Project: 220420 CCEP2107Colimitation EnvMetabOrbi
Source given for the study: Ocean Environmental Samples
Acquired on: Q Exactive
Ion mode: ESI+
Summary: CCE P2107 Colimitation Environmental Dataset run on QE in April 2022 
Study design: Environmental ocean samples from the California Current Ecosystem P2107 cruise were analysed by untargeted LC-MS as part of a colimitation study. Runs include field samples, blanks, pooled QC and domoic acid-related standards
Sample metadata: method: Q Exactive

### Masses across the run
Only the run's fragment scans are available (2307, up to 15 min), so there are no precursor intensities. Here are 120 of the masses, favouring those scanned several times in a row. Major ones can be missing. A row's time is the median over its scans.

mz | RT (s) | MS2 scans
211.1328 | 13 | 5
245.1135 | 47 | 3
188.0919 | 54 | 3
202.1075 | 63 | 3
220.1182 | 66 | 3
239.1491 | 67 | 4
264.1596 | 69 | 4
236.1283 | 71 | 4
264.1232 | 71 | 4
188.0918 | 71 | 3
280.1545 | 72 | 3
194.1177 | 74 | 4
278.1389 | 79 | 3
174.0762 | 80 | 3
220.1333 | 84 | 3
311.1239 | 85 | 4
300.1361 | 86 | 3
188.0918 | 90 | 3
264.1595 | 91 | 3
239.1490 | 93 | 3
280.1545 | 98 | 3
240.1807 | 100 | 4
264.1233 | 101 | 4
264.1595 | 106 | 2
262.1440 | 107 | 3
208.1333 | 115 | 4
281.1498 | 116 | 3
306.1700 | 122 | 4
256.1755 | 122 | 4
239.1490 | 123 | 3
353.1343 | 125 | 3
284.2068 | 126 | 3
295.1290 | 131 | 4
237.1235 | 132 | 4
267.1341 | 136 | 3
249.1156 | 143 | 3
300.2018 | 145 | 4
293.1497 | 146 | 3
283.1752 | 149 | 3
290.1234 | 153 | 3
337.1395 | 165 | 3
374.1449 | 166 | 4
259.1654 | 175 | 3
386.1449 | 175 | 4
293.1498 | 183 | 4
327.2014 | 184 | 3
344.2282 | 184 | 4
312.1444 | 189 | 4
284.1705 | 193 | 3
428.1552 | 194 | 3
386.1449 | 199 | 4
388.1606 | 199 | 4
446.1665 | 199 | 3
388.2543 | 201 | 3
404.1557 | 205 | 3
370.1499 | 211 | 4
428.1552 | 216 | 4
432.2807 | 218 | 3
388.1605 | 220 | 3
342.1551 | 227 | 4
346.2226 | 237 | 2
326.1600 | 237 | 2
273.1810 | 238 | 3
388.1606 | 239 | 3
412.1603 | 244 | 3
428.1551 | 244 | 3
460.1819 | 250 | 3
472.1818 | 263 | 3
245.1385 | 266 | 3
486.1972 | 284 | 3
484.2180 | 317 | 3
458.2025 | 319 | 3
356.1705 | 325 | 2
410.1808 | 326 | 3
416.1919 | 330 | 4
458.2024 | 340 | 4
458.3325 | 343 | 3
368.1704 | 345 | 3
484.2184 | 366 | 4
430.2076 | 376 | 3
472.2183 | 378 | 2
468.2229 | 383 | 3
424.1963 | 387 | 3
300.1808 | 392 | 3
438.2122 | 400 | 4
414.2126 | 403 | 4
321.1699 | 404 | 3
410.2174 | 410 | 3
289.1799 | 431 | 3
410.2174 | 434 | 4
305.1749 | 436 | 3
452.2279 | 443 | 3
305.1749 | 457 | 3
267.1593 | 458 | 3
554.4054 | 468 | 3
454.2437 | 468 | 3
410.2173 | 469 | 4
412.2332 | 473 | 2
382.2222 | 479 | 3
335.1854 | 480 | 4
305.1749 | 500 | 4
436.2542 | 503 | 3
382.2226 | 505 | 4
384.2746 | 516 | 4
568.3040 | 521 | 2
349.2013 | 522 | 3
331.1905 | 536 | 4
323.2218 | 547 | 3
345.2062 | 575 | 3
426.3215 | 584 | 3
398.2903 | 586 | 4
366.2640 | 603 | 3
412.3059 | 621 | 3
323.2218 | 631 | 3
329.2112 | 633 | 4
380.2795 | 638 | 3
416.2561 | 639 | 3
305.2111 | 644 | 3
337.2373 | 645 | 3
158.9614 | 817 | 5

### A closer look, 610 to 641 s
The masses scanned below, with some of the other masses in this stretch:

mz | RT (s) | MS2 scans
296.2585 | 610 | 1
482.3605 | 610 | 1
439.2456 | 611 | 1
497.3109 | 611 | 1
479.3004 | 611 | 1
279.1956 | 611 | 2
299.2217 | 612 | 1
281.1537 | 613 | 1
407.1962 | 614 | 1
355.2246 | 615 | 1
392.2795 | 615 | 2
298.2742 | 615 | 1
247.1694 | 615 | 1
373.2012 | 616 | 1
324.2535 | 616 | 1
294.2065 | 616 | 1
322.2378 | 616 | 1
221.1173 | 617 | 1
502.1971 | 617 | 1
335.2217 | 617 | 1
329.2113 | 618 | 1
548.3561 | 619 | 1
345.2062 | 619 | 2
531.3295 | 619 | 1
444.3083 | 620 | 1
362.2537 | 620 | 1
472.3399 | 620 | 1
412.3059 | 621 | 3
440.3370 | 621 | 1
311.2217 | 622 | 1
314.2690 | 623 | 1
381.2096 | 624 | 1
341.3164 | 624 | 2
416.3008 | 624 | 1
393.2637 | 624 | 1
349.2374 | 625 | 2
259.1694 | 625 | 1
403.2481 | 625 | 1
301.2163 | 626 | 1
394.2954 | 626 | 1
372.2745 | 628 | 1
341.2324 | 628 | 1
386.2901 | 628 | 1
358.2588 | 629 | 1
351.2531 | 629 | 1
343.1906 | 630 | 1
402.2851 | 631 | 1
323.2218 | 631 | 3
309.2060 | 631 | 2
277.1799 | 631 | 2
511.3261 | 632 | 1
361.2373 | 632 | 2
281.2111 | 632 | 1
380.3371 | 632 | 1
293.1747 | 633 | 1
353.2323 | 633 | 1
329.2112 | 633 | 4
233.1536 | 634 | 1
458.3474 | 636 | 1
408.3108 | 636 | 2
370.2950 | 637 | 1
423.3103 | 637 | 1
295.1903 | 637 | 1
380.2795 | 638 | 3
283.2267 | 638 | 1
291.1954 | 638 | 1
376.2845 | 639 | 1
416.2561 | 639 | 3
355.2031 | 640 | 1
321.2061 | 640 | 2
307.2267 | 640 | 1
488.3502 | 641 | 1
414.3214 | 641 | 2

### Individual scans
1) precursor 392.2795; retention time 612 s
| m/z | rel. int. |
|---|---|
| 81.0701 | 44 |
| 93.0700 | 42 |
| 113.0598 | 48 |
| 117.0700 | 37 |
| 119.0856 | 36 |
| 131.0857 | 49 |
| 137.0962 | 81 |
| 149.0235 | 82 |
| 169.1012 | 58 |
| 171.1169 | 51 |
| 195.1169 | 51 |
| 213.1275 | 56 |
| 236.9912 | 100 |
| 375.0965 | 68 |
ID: C23H38NO4+; most likely C23H34O4 as [M+NH4]+. No structure assigned. Estimated probability 0.86.
Annotated peaks: 81.0701 C6H9+; 93.0700 C7H9+; 113.0598 C6H9O2+; 117.0700 C9H9+; 119.0856 C9H11+; 131.0857 C10H11+; 137.0962 C9H13O+; 149.0235 C8H5O3+; 169.1012 C13H13+; 171.1169 C13H15+; 195.1169 C15H15+; 213.1275 C15H17O+

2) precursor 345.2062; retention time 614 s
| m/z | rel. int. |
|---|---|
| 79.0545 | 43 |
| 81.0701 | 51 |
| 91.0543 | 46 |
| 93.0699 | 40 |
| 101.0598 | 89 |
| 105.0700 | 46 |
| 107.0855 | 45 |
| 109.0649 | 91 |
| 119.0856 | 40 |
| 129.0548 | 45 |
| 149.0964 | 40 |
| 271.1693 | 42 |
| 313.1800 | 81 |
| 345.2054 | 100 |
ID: Level 3: related to the [M+H]+ ion of Plomestane, C#CCC12CCC(=O)C=C1CCC1C3CCC(=O)C3(C)CCC12, with +H2O2 (+34.0055 Da). Formula C21H28O4, [M+H]+. Treat the relationship as a lead only.
Annotated peaks: 79.0545 C6H7+; 81.0701 C6H9+; 91.0543 C7H7+; 93.0699 C7H9+; 101.0598 C5H9O2+; 105.0700 C8H9+; 107.0855 C8H11+; 109.0649 C7H9O+; 119.0856 C9H11+; 129.0548 C6H9O3+; 149.0964 C10H13O+; 271.1693 C18H23O2+; 345.2054 C21H29O4+ (precursor)

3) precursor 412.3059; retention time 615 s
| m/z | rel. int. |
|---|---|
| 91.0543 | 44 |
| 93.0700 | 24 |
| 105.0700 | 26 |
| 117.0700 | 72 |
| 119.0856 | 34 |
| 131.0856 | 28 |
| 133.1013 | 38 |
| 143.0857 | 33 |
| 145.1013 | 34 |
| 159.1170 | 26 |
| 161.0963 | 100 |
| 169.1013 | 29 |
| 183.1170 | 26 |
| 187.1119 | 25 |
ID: Ion formula C23H42NO5+; adduct and structure open. Estimated probability 0.97.
Annotated peaks: 91.0543 C7H7+; 93.0700 C7H9+; 105.0700 C8H9+; 117.0700 C9H9+; 119.0856 C9H11+; 131.0856 C10H11+; 143.0857 C11H11+; 145.1013 C11H13+; 159.1170 C12H15+; 161.0963 C11H13O+; 169.1013 C13H13+; 183.1170 C14H15+; 187.1119 C13H15O+

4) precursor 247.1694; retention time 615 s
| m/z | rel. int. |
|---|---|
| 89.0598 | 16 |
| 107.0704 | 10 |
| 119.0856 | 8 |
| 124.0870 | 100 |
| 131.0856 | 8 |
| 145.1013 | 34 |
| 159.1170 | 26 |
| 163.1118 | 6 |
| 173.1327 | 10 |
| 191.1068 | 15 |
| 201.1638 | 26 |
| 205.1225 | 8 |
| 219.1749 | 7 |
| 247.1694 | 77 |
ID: Ion formula C16H23O2+; adduct and structure open. Estimated probability 1.00.
Annotated peaks: 119.0856 C9H11+; 131.0856 C10H11+; 145.1013 C11H13+; 159.1170 C12H15+; 163.1118 C11H15O+; 173.1327 C13H17+; 191.1068 C12H15O2+; 201.1638 C15H21+; 205.1225 C13H17O2+; 219.1749 C15H23O+; 247.1694 C16H23O2+ (precursor)

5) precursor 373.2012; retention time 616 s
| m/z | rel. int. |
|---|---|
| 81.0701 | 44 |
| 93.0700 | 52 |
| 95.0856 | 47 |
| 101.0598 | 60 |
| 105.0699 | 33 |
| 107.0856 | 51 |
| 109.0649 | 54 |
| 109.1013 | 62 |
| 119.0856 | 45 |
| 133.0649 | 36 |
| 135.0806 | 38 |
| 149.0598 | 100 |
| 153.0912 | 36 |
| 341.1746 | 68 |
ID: Ion formula C22H29O5+; adduct and structure open. Estimated probability 1.00.
Annotated peaks: 81.0701 C6H9+; 93.0700 C7H9+; 95.0856 C7H11+; 101.0598 C5H9O2+; 105.0699 C8H9+; 107.0856 C8H11+; 109.0649 C7H9O+; 109.1013 C8H13+; 119.0856 C9H11+; 133.0649 C9H9O+; 135.0806 C9H11O+; 149.0598 C9H9O2+; 153.0912 C9H13O2+; 341.1746 C21H25O4+

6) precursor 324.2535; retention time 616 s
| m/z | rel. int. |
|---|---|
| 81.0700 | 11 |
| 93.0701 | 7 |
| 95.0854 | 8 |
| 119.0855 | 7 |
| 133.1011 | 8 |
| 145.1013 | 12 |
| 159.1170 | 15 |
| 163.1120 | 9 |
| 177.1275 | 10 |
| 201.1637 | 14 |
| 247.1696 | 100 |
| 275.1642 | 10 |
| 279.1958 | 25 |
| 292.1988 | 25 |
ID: C19H34NO3+; most likely C19H30O3 as [M+NH4]+. No structure assigned. Estimated probability 0.77.
Annotated peaks: 81.0700 C6H9+; 93.0701 C7H9+; 95.0854 C7H11+; 119.0855 C9H11+; 145.1013 C11H13+; 159.1170 C12H15+; 163.1120 C11H15O+; 177.1275 C12H17O+; 247.1696 C16H23O2+; 279.1958 C17H27O3+

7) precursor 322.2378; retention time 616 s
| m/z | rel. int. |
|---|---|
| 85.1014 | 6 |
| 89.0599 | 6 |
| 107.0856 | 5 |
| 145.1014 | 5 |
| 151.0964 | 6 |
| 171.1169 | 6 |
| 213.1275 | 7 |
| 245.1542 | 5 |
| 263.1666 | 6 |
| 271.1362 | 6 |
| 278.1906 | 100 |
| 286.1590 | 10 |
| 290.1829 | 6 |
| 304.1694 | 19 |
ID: C19H32NO3+; most likely C19H28O3 as [M+NH4]+. No structure assigned. Much of the strong signal is not assigned to this ion.

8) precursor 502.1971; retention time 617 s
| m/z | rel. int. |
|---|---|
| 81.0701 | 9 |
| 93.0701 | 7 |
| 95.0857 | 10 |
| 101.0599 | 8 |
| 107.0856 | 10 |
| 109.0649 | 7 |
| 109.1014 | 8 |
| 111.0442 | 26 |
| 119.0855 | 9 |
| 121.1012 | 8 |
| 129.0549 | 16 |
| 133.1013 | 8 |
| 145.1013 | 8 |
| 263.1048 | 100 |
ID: Fragments with one fitting formula: 145.1013 C11H13+, 129.0549 C6H9O3+, 121.1012 C9H13+, 119.0855 C9H11+, 111.0442 C6H7O2+, 109.1014 C8H13+, 109.0649 C7H9O+, 107.0856 C8H11+, 101.0599 C5H9O2+, 95.0857 C7H11+, 93.0701 C7H9+, 81.0701 C6H9+. Formula candidates: C28H28N3O6+ 0.32.

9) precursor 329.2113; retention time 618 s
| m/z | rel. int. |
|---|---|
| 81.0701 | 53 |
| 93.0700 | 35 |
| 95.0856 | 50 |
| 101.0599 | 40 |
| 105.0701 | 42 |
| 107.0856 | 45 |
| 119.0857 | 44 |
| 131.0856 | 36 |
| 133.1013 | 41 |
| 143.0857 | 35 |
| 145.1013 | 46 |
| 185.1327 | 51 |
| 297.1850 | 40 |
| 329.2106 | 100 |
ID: Ion formula C21H29O3+; adduct and structure open. Estimated probability 1.00.
Annotated peaks: 81.0701 C6H9+; 93.0700 C7H9+; 95.0856 C7H11+; 101.0599 C5H9O2+; 105.0701 C8H9+; 107.0856 C8H11+; 119.0857 C9H11+; 131.0856 C10H11+; 143.0857 C11H11+; 145.1013 C11H13+; 185.1327 C14H17+; 297.1850 C20H25O2+; 329.2106 C21H29O3+ (precursor)

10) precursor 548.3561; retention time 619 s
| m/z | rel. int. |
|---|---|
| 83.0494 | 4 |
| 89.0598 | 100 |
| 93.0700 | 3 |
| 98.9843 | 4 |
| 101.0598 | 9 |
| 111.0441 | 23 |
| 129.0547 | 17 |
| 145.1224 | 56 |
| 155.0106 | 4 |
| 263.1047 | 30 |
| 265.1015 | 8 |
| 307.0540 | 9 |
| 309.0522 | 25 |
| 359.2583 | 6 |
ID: [M+NH4]+ of C24H51O10P; a weak lead is tris[2-(2-butoxyethoxy)ethyl] phosphate, CCCCOCCOCCOP(=O)(OCCOCCOCCCC)OCCOCCOCCCC or something close to it. Estimated probability 0.51.
Candidates for C24H51O10P [M+NH4]+, with the chance of each: tris[2-(2-butoxyethoxy)ethyl] phosphate, CCCCOCCOCCOP(=O)(OCCOCCOCCCC)OCCOCCOCCCC: 0.29; not listed: 0.71
Annotated peaks: 89.0598 C4H9O2+; 98.9843 H4O4P+; 101.0598 C5H9O2+; 111.0441 C6H7O2+; 129.0547 C6H9O3+; 145.1224 C8H17O2+; 263.1047 C11H20O5P+

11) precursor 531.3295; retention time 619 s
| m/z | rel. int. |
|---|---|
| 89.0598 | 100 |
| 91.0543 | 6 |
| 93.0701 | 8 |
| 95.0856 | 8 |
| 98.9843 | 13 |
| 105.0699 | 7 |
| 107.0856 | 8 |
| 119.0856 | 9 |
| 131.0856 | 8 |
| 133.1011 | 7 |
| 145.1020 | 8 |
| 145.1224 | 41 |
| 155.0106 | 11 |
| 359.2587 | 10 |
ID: Elutes with scan 10, and the two masses fit one molecule, C24H51O10P, as [M+NH4]+ there and [M+H]+ here. Without that clue: Ion formula probably C29H48NaO7+. Estimated probability 0.75.
Annotated peaks: 91.0543 C7H7+; 93.0701 C7H9+; 95.0856 C7H11+; 105.0699 C8H9+; 107.0856 C8H11+; 119.0856 C9H11+; 131.0856 C10H11+; 145.1020 C11H13+; 145.1224 C8H17O2+; 359.2587 C23H35O3+

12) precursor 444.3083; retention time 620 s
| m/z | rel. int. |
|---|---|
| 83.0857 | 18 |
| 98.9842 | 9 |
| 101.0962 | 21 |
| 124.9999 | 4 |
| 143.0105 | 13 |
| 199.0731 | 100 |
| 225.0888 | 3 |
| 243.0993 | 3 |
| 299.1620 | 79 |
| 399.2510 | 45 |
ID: C20H47NO7P+; most likely C20H43O7P as [M+NH4]+. No structure assigned. Estimated probability 0.85.
Candidates for C20H43O7P [M+NH4]+, with the chance of each: CCCCCCOCCOP(=O)(OCCOCCCC)OCCOCCCC (in silico): 0.10; not listed: 0.90
Annotated peaks: 83.0857 C6H11+; 98.9842 H4O4P+; 101.0962 C6H13O+; 143.0105 C2H8O5P+; 199.0731 C6H16O5P+; 299.1620 C12H28O6P+; 399.2510 C18H40O7P+

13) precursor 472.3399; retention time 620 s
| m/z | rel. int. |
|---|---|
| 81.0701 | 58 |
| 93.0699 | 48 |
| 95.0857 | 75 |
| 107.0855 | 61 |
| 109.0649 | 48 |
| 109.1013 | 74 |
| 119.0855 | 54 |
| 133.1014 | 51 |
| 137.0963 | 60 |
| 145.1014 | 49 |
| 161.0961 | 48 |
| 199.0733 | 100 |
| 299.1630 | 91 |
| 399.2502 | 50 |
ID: Ion formula C27H47NNaO4+; adduct and structure open. Another ion of the same compound would help confirm this. Estimated probability 0.93.
Annotated peaks: 81.0701 C6H9+; 93.0699 C7H9+; 95.0857 C7H11+; 107.0855 C8H11+; 109.0649 C7H9O+; 109.1013 C8H13+; 119.0855 C9H11+; 137.0963 C9H13O+; 145.1014 C11H13+; 161.0961 C11H13O+; 199.0733 C11H12NaO2+; 299.1630 C17H24NaO3+; 399.2502 C23H36NaO4+

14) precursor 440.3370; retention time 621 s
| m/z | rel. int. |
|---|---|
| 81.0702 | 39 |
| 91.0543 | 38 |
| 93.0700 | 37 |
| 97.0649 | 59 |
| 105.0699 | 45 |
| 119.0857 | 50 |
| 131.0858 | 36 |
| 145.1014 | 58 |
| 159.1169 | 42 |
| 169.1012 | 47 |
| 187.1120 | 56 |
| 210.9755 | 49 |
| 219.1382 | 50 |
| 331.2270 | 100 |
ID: C25H46NO5+; most likely C25H42O5 as [M+NH4]+. No structure assigned. This scan alone may not settle the call. Estimated probability 0.81.
Annotated peaks: 81.0702 C6H9+; 91.0543 C7H7+; 93.0700 C7H9+; 97.0649 C6H9O+; 105.0699 C8H9+; 119.0857 C9H11+; 131.0858 C10H11+; 145.1014 C11H13+; 159.1169 C12H15+; 169.1012 C13H13+; 187.1120 C13H15O+; 219.1382 C14H19O2+

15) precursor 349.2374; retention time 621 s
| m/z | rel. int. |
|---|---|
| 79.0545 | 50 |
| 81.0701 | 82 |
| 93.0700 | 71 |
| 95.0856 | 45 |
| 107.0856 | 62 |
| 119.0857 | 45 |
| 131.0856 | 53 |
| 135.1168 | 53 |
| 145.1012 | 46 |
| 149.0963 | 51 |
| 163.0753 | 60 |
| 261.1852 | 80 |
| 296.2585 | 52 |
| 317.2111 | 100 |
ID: Ion formula C21H33O4+; adduct and structure open. Estimated probability 0.98.
Annotated peaks: 79.0545 C6H7+; 81.0701 C6H9+; 93.0700 C7H9+; 95.0856 C7H11+; 107.0856 C8H11+; 119.0857 C9H11+; 131.0856 C10H11+; 135.1168 C10H15+; 145.1012 C11H13+; 149.0963 C10H13O+; 163.0753 C10H11O2+; 261.1852 C17H25O2+; 317.2111 C20H29O3+

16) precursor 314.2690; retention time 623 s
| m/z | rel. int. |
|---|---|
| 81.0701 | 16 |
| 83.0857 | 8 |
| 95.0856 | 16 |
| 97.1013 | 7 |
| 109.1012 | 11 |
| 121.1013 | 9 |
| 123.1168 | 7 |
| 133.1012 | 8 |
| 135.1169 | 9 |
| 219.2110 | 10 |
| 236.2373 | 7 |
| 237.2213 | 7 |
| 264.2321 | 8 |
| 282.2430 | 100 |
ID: C18H36NO3+; most likely C18H35NO3 as [M+H]+. No structure assigned. Estimated probability 0.90.
Annotated peaks: 81.0701 C6H9+; 83.0857 C6H11+; 95.0856 C7H11+; 97.1013 C7H13+; 109.1012 C8H13+; 121.1013 C9H13+; 123.1168 C9H15+; 135.1169 C10H15+; 219.2110 C16H27+; 236.2373 C16H30N+; 237.2213 C16H29O+; 264.2321 C17H30NO+; 282.2430 C17H32NO2+

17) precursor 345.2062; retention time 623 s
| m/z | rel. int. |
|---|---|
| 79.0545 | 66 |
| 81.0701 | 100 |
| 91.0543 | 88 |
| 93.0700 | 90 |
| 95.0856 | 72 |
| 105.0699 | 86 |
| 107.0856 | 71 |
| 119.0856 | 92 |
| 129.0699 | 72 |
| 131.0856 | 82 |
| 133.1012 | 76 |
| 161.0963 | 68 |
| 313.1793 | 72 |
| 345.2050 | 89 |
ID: Ion formula C21H29O4+; adduct and structure open. Estimated probability 0.99.
Annotated peaks: 79.0545 C6H7+; 81.0701 C6H9+; 91.0543 C7H7+; 93.0700 C7H9+; 95.0856 C7H11+; 105.0699 C8H9+; 107.0856 C8H11+; 119.0856 C9H11+; 129.0699 C10H9+; 131.0856 C10H11+; 161.0963 C11H13O+; 313.1793 C20H25O3+; 345.2050 C21H29O4+ (precursor)

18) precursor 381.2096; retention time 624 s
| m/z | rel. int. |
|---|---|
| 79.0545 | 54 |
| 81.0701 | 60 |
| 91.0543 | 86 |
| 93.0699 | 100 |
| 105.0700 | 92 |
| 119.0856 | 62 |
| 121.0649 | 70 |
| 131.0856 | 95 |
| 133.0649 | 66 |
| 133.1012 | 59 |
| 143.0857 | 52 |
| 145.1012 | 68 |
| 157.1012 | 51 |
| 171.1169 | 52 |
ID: Level 4: C21H33O4S+.
Annotated peaks: 79.0545 C6H7+; 81.0701 C6H9+; 91.0543 C7H7+; 93.0699 C7H9+; 105.0700 C8H9+; 119.0856 C9H11+; 121.0649 C8H9O+; 131.0856 C10H11+; 133.0649 C9H9O+; 143.0857 C11H11+; 145.1012 C11H13+; 157.1012 C12H13+; 171.1169 C13H15+

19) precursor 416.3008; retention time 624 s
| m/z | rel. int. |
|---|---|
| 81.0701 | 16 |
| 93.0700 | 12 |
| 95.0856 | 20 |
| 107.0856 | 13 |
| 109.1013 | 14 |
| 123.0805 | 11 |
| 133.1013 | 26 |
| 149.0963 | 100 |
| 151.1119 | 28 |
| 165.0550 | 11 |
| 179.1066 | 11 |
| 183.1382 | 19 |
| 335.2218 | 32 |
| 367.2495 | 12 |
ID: C22H42NO6+; most likely C22H38O6 as [M+NH4]+. No structure assigned. Estimated probability 0.95.
Annotated peaks: 81.0701 C6H9+; 93.0700 C7H9+; 95.0856 C7H11+; 107.0856 C8H11+; 109.1013 C8H13+; 123.0805 C8H11O+; 149.0963 C10H13O+; 151.1119 C10H15O+; 165.0550 C9H9O3+; 179.1066 C11H15O2+; 183.1382 C11H19O2+; 335.2218 C20H31O4+

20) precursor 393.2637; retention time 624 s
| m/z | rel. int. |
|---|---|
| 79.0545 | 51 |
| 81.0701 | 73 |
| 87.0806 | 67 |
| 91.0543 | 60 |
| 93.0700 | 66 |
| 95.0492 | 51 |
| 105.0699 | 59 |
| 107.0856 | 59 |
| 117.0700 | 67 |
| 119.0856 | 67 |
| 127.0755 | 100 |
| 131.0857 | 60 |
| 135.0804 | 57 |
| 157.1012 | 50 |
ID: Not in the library, but it fragments like Hydrocortisone (CC12CCC(=O)C=C1CCC1C2C(O)CC2(C)C1CCC2(O)C(=O)CO) offset by +30.0470 = +C2H6. Likely C23H36O5, observed as [M+H]+. The link is tentative.
Annotated peaks: 79.0545 C6H7+; 81.0701 C6H9+; 91.0543 C7H7+; 93.0700 C7H9+; 95.0492 C6H7O+; 105.0699 C8H9+; 107.0856 C8H11+; 117.0700 C9H9+; 119.0856 C9H11+; 131.0857 C10H11+; 135.0804 C9H11O+; 157.1012 C12H13+

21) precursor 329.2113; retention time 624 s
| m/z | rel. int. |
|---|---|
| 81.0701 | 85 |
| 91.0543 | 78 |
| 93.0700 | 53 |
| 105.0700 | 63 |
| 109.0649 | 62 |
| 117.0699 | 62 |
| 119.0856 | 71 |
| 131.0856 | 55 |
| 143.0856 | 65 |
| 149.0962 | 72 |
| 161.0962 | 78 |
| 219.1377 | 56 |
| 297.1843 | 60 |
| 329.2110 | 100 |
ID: Ion formula C21H29O3+; adduct and structure open. Estimated probability 1.00.
Annotated peaks: 81.0701 C6H9+; 91.0543 C7H7+; 93.0700 C7H9+; 105.0700 C8H9+; 109.0649 C7H9O+; 117.0699 C9H9+; 119.0856 C9H11+; 131.0856 C10H11+; 143.0856 C11H11+; 149.0962 C10H13O+; 161.0962 C11H13O+; 219.1377 C14H19O2+; 297.1843 C20H25O2+; 329.2110 C21H29O3+ (precursor)

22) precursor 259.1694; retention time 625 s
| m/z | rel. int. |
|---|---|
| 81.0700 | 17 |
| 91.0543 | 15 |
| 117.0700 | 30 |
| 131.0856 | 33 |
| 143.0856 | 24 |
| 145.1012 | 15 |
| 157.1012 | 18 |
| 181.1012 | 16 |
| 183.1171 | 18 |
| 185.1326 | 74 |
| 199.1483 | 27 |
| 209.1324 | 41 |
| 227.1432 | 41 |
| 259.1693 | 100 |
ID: Ion formula C17H23O2+; adduct and structure open. Estimated probability 1.00.
Annotated peaks: 81.0700 C6H9+; 91.0543 C7H7+; 117.0700 C9H9+; 131.0856 C10H11+; 143.0856 C11H11+; 145.1012 C11H13+; 157.1012 C12H13+; 181.1012 C14H13+; 183.1171 C14H15+; 185.1326 C14H17+; 199.1483 C15H19+; 209.1324 C16H17+; 227.1432 C16H19O+; 259.1693 C17H23O2+ (precursor)

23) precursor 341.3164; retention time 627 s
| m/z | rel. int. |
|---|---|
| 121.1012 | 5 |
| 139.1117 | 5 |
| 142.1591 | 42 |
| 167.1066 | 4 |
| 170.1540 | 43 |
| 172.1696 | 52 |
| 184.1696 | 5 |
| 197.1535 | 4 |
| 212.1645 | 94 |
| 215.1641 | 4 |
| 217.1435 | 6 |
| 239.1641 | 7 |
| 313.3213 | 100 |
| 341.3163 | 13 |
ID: C20H41N2O2+; most likely C20H40N2O2 as [M+H]+. No structure assigned. Estimated probability 0.98.
Annotated peaks: 121.1012 C9H13+; 139.1117 C9H15O+; 142.1591 C9H20N+; 167.1066 C10H15O2+; 170.1540 C10H20NO+; 172.1696 C10H22NO+; 184.1696 C11H22NO+; 197.1535 C12H21O2+; 212.1645 C12H22NO2+; 313.3213 C19H41N2O+; 341.3163 C20H41N2O2+ (precursor)

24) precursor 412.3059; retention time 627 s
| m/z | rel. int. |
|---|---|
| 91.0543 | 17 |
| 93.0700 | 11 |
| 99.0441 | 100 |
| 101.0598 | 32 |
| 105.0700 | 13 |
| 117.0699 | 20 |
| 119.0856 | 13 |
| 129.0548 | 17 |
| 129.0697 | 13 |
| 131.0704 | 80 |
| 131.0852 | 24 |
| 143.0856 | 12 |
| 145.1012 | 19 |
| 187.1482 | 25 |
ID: C23H42NO5+; most likely C23H38O5 as [M+NH4]+. No structure assigned. Estimated probability 0.96.
Annotated peaks: 91.0543 C7H7+; 93.0700 C7H9+; 99.0441 C5H7O2+; 101.0598 C5H9O2+; 105.0700 C8H9+; 117.0699 C9H9+; 119.0856 C9H11+; 129.0548 C6H9O3+; 129.0697 C10H9+; 131.0704 C6H11O3+; 131.0852 C10H11+; 143.0856 C11H11+; 145.1012 C11H13+; 187.1482 C14H19+

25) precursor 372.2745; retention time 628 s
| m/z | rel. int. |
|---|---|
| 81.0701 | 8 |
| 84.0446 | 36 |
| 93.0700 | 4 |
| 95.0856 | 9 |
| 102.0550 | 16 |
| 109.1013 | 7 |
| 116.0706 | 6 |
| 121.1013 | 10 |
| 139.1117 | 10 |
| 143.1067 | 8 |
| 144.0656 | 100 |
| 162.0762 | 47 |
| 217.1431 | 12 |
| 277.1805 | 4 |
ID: C20H38NO5+; most likely C20H37NO5 as [M+H]+. No structure assigned. Estimated probability 0.94. Class: Carboxylic acids and derivatives.
Candidates for C20H37NO5 [M+H]+, with the chance of each: 5-methoxy-5-oxo-4-(tetradecanoylamino)pentanoic acid, CCCCCCCCCCCCCC(=O)NC(CCC(=O)O)C(=O)OC: 0.18; not listed: 0.82
Annotated peaks: 81.0701 C6H9+; 84.0446 C4H6NO+; 93.0700 C7H9+; 95.0856 C7H11+; 102.0550 C4H8NO2+; 109.1013 C8H13+; 116.0706 C5H10NO2+; 121.1013 C9H13+; 139.1117 C9H15O+; 143.1067 C8H15O2+; 144.0656 C6H10NO3+; 162.0762 C6H12NO4+; 217.1431 C11H21O4+; 277.1805 C17H25O3+

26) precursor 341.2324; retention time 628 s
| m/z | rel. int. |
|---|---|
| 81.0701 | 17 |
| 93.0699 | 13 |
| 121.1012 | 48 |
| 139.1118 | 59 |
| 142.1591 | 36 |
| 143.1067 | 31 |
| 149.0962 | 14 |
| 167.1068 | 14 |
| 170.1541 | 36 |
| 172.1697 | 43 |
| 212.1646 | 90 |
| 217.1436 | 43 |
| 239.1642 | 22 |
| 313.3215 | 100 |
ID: Ion formula probably C19H33O5+. This scan alone may not settle the call. Much of the strong signal is not assigned to this ion.

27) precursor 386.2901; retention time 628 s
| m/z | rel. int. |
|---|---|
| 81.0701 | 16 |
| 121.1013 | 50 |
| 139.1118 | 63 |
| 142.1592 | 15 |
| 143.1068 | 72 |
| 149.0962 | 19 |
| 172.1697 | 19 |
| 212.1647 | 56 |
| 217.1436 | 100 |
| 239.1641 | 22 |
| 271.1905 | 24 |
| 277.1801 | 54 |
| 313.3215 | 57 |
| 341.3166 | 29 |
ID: Ion formula probably C21H40NO5+. Estimated probability 0.82.
Annotated peaks: 81.0701 C6H9+; 121.1013 C9H13+; 139.1118 C9H15O+; 143.1068 C8H15O2+; 149.0962 C10H13O+; 172.1697 C10H22NO+; 212.1647 C12H22NO2+; 217.1436 C11H21O4+; 239.1641 C14H23O3+; 271.1905 C15H27O4+

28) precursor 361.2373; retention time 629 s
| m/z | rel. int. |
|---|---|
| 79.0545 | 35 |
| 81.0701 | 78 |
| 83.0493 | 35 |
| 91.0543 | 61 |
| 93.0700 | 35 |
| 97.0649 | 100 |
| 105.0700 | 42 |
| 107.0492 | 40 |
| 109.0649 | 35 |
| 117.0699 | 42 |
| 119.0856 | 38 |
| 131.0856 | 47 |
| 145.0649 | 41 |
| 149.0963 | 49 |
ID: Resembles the [M+H]+ spectrum of Canrenoic acid (CC12CCC(=O)C=C1C=CC1C2CCC2(C)C1CCC2(O)CCC(=O)O, m/z 359.2217); the precursor differs by +H2. So [M+H]+ of C22H32O4. The formula is firmer than the structure.
Annotated peaks: 79.0545 C6H7+; 81.0701 C6H9+; 83.0493 C5H7O+; 91.0543 C7H7+; 93.0700 C7H9+; 97.0649 C6H9O+; 105.0700 C8H9+; 107.0492 C7H7O+; 109.0649 C7H9O+; 117.0699 C9H9+; 119.0856 C9H11+; 131.0856 C10H11+; 149.0963 C10H13O+

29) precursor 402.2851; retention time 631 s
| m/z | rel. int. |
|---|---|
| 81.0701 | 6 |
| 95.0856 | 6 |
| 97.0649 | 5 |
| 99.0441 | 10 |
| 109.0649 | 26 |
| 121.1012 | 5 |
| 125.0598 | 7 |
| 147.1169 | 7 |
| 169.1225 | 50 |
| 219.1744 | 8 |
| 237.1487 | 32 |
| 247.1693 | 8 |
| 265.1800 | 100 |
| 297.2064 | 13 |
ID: C21H40NO6+; most likely C21H36O6 as [M+NH4]+. No structure assigned. Much of the strong signal is not assigned to this ion.

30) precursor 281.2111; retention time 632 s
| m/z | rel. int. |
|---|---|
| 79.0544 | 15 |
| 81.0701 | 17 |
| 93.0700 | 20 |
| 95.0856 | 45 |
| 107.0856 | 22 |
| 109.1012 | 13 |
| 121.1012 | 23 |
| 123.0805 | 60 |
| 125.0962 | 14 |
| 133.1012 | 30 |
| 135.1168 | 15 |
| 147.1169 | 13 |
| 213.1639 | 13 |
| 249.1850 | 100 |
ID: Tentatively the lipid FA 16:3;O methyl ester (C17H28O3, [M+H]+). Estimated probability 0.70.
Annotated peaks: 79.0544 C6H7+; 81.0701 C6H9+; 93.0700 C7H9+; 95.0856 C7H11+; 107.0856 C8H11+; 109.1012 C8H13+; 121.1012 C9H13+; 123.0805 C8H11O+; 125.0962 C8H13O+; 135.1168 C10H15+; 147.1169 C11H15+; 213.1639 C16H21+; 249.1850 C16H25O2+

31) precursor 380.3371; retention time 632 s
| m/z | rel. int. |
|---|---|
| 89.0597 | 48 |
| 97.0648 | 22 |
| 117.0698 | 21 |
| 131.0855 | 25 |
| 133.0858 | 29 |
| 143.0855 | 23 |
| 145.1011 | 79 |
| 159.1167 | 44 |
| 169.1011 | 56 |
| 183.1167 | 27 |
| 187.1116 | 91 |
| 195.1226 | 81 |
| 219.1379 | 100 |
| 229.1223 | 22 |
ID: Ion formula C20H46NO5+; adduct and structure open.

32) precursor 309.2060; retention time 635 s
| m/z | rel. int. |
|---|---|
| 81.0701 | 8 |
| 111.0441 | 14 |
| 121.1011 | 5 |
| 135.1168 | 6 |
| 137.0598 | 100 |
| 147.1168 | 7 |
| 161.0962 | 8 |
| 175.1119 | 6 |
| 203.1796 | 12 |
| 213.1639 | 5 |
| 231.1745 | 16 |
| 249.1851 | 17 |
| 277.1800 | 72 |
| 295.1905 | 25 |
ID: C18H29O4+; most likely C18H28O4 as [M+H]+. No structure assigned. Estimated probability 0.80.
Annotated peaks: 81.0701 C6H9+; 111.0441 C6H7O2+; 121.1011 C9H13+; 135.1168 C10H15+; 137.0598 C8H9O2+; 147.1168 C11H15+; 161.0962 C11H13O+; 175.1119 C12H15O+; 203.1796 C15H23+; 213.1639 C16H21+; 231.1745 C16H23O+; 249.1851 C16H25O2+; 277.1800 C17H25O3+; 295.1905 C17H27O4+

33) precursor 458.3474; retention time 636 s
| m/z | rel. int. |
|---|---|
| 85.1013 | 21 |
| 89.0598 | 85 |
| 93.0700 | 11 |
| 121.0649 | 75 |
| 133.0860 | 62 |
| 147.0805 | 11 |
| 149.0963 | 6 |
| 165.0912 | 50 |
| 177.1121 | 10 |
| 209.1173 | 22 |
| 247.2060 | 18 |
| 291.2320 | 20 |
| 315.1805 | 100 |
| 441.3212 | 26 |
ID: C25H48NO6+; most likely C25H44O6 as [M+NH4]+. No structure assigned. Estimated probability 1.00. Class: Benzene and substituted derivatives.
Candidates for C25H44O6 [M+NH4]+, with the chance of each: CCCCCCC(C)(C)c1ccc(OCCOCCOCCOCCOCCO)cc1: 0.28; CCCCCCCCCc1ccc(OCCOCCOCCOCCOCCO)cc1: 0.14; not listed: 0.58
Annotated peaks: 85.1013 C6H13+; 93.0700 C7H9+; 121.0649 C8H9O+; 147.0805 C10H11O+; 149.0963 C10H13O+; 165.0912 C10H13O2+; 209.1173 C12H17O3+; 247.2060 C17H27O+; 315.1805 C16H27O6+; 441.3212 C25H45O6+

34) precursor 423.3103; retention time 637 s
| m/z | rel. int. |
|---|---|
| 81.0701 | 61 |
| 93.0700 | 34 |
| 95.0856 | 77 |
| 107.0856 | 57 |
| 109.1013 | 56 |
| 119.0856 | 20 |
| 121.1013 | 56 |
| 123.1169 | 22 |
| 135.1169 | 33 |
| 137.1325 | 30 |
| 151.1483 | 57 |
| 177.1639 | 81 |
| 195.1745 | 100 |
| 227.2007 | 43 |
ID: Ion formula C25H43O5+; adduct and structure open. Estimated probability 0.99.
Annotated peaks: 81.0701 C6H9+; 93.0700 C7H9+; 95.0856 C7H11+; 107.0856 C8H11+; 109.1013 C8H13+; 119.0856 C9H11+; 121.1013 C9H13+; 123.1169 C9H15+; 135.1169 C10H15+; 137.1325 C10H17+; 151.1483 C11H19+; 177.1639 C13H21+; 195.1745 C13H23O+; 227.2007 C14H27O2+

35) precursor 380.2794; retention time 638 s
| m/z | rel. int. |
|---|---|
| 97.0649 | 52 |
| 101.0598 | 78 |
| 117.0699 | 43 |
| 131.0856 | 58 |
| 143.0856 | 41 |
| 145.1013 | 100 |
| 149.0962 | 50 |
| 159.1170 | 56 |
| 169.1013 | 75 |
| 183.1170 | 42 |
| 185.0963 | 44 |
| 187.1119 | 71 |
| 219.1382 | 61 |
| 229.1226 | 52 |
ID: C22H38NO4+; most likely C22H34O4 as [M+NH4]+. No structure assigned. Estimated probability 0.97.
Annotated peaks: 97.0649 C6H9O+; 101.0598 C5H9O2+; 117.0699 C9H9+; 131.0856 C10H11+; 143.0856 C11H11+; 145.1013 C11H13+; 149.0962 C10H13O+; 159.1170 C12H15+; 169.1013 C13H13+; 183.1170 C14H15+; 185.0963 C13H13O+; 187.1119 C13H15O+; 219.1382 C14H19O2+

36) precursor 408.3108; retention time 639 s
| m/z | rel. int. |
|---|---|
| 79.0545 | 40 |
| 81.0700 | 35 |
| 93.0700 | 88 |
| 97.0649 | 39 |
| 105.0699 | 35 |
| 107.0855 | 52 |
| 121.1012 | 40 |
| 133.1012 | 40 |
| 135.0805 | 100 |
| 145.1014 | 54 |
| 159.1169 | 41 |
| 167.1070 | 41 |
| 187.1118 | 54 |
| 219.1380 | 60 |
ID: Ion formula C24H42NO4+; adduct and structure open. Estimated probability 1.00.
Annotated peaks: 79.0545 C6H7+; 81.0700 C6H9+; 93.0700 C7H9+; 97.0649 C6H9O+; 105.0699 C8H9+; 107.0855 C8H11+; 121.1012 C9H13+; 135.0805 C9H11O+; 145.1014 C11H13+; 159.1169 C12H15+; 167.1070 C10H15O2+; 187.1118 C13H15O+; 219.1380 C14H19O2+

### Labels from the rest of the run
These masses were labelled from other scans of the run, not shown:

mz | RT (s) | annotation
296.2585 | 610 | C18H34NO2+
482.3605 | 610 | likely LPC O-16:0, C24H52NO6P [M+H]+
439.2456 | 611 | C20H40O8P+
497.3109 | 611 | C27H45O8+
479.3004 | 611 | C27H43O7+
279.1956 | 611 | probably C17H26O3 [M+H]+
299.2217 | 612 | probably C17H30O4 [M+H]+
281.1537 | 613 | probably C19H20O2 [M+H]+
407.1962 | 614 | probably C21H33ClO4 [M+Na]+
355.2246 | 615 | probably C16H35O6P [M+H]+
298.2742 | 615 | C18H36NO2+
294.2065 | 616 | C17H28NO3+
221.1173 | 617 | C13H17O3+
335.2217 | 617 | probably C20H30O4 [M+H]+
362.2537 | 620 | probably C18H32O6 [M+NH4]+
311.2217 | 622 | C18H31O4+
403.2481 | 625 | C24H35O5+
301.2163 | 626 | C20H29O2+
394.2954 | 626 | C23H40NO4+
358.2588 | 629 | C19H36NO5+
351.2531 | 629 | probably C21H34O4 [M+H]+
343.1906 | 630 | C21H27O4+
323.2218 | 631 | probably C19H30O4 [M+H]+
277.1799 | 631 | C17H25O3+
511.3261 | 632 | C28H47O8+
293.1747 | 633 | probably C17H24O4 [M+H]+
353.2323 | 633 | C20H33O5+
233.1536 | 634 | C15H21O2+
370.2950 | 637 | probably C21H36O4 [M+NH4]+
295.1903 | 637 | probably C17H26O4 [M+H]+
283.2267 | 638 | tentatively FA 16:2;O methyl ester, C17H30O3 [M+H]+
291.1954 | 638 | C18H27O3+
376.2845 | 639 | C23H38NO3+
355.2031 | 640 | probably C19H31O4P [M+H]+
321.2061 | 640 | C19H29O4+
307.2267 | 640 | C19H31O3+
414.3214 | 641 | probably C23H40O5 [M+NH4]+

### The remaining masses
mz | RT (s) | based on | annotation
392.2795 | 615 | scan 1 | probably C23H34O4 [M+NH4]+
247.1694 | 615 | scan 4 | C16H23O2+
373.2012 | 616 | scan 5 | C22H29O5+
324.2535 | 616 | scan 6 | probably C19H30O3 [M+NH4]+
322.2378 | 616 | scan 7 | probably C19H28O3 [M+NH4]+ (the spectrum may be mixed)
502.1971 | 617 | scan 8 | unassigned
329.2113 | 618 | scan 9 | C21H29O3+
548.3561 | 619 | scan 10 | tentatively tris[2-(2-butoxyethoxy)ethyl] phosphate or an isomer, C24H51O10P [M+NH4]+, usually a lab contaminant
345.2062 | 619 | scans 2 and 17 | probably C21H28O4 [M+H]+
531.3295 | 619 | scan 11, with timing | tentatively C29H48NaO7+, though it may just be [M+H]+ of the molecule that gives 548.3561 (tentatively tris[2-(2-butoxyethoxy)ethyl] phosphate or an isomer), usually a lab contaminant
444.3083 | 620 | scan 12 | probably C20H43O7P [M+NH4]+
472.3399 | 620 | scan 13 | probably C27H47NNaO4+
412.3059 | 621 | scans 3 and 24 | probably C23H38O5 [M+NH4]+
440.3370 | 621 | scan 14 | probably C25H42O5 [M+NH4]+
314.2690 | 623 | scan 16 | probably C18H35NO3 [M+H]+
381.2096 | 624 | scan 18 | C21H33O4S+
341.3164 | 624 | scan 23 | probably C20H40N2O2 [M+H]+
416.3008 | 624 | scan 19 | probably C22H38O6 [M+NH4]+
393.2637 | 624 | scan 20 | probably C23H36O5 [M+H]+
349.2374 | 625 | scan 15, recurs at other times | C21H33O4+ (perhaps background, or a peak's tail)
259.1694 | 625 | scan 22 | C17H23O2+
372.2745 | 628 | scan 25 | probably C20H37NO5 [M+H]+
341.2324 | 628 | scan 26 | tentatively C19H33O5+ (the spectrum may be mixed)
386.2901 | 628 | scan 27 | tentatively C21H40NO5+
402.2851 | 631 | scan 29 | probably C21H36O6 [M+NH4]+ (the spectrum may be mixed)
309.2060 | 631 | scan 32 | probably C18H28O4 [M+H]+
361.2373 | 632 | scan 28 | probably C22H32O4 [M+H]+
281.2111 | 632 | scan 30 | tentatively FA 16:3;O methyl ester, C17H28O3 [M+H]+
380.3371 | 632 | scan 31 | probably C20H46NO5+
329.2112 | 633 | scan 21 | C21H29O3+
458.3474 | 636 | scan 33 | probably C25H44O6 [M+NH4]+
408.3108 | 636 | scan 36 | C24H42NO4+
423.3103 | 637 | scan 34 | C25H43O5+
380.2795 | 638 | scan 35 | probably C22H34O4 [M+NH4]+
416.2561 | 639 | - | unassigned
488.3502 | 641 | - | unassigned